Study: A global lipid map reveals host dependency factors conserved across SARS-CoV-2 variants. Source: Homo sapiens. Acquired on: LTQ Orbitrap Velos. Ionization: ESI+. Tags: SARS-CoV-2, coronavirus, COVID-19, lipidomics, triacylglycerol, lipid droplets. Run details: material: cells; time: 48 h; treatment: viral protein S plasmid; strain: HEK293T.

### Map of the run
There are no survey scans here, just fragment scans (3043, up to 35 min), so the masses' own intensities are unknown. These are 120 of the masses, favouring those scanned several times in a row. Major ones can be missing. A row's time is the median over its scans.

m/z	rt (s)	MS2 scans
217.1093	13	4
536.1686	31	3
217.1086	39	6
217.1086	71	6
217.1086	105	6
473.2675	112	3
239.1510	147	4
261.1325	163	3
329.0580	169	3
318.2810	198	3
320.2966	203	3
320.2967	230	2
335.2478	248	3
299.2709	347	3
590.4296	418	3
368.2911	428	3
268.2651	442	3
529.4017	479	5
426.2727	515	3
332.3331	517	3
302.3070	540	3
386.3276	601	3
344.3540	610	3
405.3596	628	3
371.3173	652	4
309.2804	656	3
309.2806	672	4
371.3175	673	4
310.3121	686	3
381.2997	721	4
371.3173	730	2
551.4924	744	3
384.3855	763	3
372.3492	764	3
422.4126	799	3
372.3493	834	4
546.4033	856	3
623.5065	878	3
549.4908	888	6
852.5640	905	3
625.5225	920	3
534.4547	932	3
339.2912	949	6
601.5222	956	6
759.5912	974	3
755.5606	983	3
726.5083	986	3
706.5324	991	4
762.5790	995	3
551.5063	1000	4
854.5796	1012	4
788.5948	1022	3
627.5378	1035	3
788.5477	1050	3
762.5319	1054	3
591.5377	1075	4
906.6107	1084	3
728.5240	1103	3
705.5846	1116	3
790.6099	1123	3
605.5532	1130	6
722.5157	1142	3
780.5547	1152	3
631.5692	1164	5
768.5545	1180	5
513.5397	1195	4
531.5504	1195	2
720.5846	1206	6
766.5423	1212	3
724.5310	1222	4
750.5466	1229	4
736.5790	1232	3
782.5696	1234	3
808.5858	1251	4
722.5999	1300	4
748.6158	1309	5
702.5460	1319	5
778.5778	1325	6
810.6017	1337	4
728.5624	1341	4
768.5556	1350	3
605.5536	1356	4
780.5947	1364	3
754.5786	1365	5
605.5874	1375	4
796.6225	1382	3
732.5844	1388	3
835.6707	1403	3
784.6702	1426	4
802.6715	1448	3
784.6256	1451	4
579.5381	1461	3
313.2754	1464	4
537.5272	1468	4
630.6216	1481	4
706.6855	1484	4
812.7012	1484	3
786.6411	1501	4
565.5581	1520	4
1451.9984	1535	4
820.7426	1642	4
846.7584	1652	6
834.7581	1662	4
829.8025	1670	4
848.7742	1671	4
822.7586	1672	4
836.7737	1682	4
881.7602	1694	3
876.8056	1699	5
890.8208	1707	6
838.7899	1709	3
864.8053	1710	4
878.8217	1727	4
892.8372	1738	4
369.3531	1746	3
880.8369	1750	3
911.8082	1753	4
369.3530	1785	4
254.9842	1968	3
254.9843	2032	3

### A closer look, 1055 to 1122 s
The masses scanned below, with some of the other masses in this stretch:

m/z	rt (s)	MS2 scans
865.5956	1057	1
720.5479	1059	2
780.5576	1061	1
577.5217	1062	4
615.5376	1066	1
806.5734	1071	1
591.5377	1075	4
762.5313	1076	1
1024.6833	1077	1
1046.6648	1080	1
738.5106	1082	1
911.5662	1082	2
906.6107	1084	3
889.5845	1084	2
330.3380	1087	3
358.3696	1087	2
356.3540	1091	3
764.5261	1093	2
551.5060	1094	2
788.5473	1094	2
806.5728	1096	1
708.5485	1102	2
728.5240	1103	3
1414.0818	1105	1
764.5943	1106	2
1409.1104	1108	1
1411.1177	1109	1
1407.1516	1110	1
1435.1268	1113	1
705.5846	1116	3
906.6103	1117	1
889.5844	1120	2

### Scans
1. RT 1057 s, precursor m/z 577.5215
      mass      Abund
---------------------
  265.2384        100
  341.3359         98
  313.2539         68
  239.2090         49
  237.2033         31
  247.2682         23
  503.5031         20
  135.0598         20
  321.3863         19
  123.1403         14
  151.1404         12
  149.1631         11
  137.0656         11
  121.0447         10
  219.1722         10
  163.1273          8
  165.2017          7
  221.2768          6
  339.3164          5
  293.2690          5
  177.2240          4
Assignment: Composition C37H69O4+; not identified further. A better scan would help confirm this. Much of the strong signal is not assigned to this ion.

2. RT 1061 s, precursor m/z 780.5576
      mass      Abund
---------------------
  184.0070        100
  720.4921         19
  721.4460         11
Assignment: Best ion formula, uncertain: C44H79NO8P+.

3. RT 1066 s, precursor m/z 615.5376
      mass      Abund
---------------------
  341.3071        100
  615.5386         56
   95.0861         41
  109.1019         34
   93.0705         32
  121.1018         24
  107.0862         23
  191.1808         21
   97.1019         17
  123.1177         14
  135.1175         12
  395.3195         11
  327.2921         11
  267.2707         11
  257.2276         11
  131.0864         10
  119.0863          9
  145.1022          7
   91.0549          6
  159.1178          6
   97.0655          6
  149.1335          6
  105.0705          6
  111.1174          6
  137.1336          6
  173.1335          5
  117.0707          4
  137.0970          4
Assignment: Best ion formula, uncertain: C40H71O4+. (p = 0.87).
Annotated peaks:
  615.5386 C40H71O4+ precursor
  341.3071 C21H41O3+
  327.2921 C20H39O3+
  267.2707 C18H35O+
  257.2276 C19H29+
  191.1808 C14H23+
  173.1335 C13H17+
  159.1178 C12H15+
  149.1335 C11H17+
  145.1022 C11H13+
  137.1336 C10H17+
  137.0970 C9H13O+
  135.1175 C10H15+
  131.0864 C10H11+
  123.1177 C9H15+
  121.1018 C9H13+
  119.0863 C9H11+
  117.0707 C9H9+
  111.1174 C8H15+
  109.1019 C8H13+
  107.0862 C8H11+
  105.0705 C8H9+
  97.1019 C7H13+
  97.0655 C6H9O+
  95.0861 C7H11+
  93.0705 C7H9+
  91.0549 C7H7+

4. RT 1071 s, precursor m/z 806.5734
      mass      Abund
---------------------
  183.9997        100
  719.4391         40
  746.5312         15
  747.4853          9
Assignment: Best ion formula, uncertain: C46H81NO8P+. A better scan would help confirm this.

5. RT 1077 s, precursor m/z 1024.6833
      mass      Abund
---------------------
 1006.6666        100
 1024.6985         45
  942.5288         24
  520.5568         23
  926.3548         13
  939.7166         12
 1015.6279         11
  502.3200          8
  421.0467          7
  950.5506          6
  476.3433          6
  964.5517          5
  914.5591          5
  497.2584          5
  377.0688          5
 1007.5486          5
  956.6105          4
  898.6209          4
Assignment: Best ion formula, uncertain: C52H98NO18+.

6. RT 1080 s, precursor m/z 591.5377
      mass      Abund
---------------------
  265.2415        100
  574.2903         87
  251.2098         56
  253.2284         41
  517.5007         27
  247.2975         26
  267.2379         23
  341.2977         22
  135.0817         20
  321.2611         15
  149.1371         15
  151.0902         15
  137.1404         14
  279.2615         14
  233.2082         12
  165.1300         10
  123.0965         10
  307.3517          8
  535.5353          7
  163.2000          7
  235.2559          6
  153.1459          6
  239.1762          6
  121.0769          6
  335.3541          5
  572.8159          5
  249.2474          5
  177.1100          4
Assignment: Best ion formula, uncertain: C38H71O4+. Much of the strong signal is not assigned to this ion.

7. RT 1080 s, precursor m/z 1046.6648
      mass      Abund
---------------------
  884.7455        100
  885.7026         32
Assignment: Best ion formula, uncertain: C52H97NNaO18+. This ion alone may not settle the call.

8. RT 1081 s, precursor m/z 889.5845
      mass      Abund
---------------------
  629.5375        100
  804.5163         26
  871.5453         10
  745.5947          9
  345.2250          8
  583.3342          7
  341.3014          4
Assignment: Tentatively the lipid PI 38:3 (C47H85O13P, [M+H]+). A better scan would help confirm this. (p = 0.69).
Annotated peaks:
  629.5375 C37H73O7+

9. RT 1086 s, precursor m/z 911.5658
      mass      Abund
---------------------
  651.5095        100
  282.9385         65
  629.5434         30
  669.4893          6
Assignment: Appears at about the same time as scan 8, and the two masses fit one molecule, C47H85O13P, as [M+H]+ there and [M+Na]+ here. The ion is then C47H85NaO13P+.
Annotated peaks:
  669.4893 C38H70O7P+
  651.5095 C35H71O10+

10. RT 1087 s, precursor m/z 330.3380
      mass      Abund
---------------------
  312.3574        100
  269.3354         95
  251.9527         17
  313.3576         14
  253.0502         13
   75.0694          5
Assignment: Best ion formula, uncertain: C20H44NO2+. A better scan would help confirm this. Much of the strong signal is not assigned to this ion.

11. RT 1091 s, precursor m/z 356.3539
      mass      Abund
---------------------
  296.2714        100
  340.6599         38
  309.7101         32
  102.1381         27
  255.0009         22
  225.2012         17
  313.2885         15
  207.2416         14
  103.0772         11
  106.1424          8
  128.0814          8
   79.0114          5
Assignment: Composition C22H46NO2+; not identified further. Much of the strong signal is not assigned to this ion.

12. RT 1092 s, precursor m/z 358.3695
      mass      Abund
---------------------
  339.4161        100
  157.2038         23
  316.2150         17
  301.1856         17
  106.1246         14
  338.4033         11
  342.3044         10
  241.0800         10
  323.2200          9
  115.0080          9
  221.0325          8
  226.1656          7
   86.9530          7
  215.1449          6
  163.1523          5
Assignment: Best ion formula, uncertain: C22H48NO2+.

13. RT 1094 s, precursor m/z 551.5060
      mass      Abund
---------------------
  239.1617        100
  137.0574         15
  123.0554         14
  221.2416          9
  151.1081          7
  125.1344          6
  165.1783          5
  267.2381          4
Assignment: Composition C35H67O4+; not identified further. A better scan would help confirm this. Much of the strong signal is not assigned to this ion.

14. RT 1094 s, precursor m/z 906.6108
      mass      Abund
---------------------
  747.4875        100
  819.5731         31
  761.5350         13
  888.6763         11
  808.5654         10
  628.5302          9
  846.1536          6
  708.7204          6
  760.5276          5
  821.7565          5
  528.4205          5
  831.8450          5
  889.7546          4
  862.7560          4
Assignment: Best ion formula, uncertain: C47H89NO13P+. A better scan would help confirm this.

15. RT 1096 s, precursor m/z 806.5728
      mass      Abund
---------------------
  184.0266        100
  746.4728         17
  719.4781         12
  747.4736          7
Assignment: Best ion formula, uncertain: C46H81NO8P+. A better scan would help confirm this.

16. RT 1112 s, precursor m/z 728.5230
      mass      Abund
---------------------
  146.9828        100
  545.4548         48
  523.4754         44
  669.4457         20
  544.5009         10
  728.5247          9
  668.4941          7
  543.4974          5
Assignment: Ion C38H76NNaO8P+, likely [M+Na]+ of C38H76NO8P; structure open. (p = 0.90).
Annotated peaks:
  728.5247 C38H76NNaO8P+ precursor
  523.4754 C33H63O4+
  146.9828 C2H5NaO4P+

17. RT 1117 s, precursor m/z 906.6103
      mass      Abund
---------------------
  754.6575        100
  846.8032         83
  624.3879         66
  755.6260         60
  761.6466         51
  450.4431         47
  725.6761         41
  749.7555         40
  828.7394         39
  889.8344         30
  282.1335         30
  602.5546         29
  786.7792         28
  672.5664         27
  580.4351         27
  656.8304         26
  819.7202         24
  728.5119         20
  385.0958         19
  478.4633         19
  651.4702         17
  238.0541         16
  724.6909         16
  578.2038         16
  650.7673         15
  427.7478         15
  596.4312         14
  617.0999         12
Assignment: Best ion formula, uncertain: C47H89NO13P+. This ion alone may not settle the call.

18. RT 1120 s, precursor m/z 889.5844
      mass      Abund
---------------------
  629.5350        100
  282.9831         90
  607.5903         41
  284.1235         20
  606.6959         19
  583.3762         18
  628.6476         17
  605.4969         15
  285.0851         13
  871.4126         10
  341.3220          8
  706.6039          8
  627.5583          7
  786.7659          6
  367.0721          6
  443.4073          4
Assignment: Best ion formula, uncertain: C47H86O13P+. A better scan would help confirm this.

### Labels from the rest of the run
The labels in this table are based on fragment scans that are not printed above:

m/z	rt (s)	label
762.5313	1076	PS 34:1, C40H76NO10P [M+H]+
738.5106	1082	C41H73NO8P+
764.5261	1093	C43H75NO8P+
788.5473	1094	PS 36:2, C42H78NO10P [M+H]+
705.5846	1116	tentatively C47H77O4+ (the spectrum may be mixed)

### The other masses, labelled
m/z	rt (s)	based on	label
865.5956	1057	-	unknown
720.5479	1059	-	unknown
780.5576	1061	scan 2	tentatively C44H79NO8P+
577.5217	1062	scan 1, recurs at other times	probably C37H69O4+ (the spectrum may be mixed) (perhaps background, or a peak's tail)
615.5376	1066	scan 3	tentatively C40H71O4+
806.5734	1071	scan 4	tentatively C46H81NO8P+
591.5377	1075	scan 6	tentatively C38H71O4+ (the spectrum may be mixed)
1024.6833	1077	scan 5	tentatively C52H98NO18+
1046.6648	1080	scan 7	tentatively C52H97NNaO18+
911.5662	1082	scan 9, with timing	probably [M+Na]+ of the molecule that gives 889.5845 (tentatively PI 38:3)
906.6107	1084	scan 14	tentatively C47H89NO13P+
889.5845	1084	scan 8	tentatively PI 38:3, C47H85O13P [M+H]+
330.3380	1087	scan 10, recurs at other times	tentatively C20H44NO2+ (the spectrum may be mixed) (perhaps background, or a peak's tail)
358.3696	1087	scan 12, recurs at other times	tentatively C22H48NO2+ (perhaps background, or a peak's tail)
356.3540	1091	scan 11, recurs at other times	probably C22H46NO2+ (the spectrum may be mixed) (perhaps background, or a peak's tail)
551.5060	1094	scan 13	probably C35H67O4+ (the spectrum may be mixed)
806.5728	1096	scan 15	tentatively C46H81NO8P+
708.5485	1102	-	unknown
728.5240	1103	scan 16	probably C38H76NO8P [M+Na]+
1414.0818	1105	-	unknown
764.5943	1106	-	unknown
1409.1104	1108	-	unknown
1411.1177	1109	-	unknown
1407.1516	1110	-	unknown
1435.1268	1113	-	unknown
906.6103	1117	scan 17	tentatively C47H89NO13P+
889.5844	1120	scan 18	tentatively C47H86O13P+

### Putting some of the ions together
- At 1084 s, 2 masses probably come from one molecule, tentatively PI 38:3 (C47H85O13P): 889.5845 [M+H]+ and 911.5662 [M+Na]+.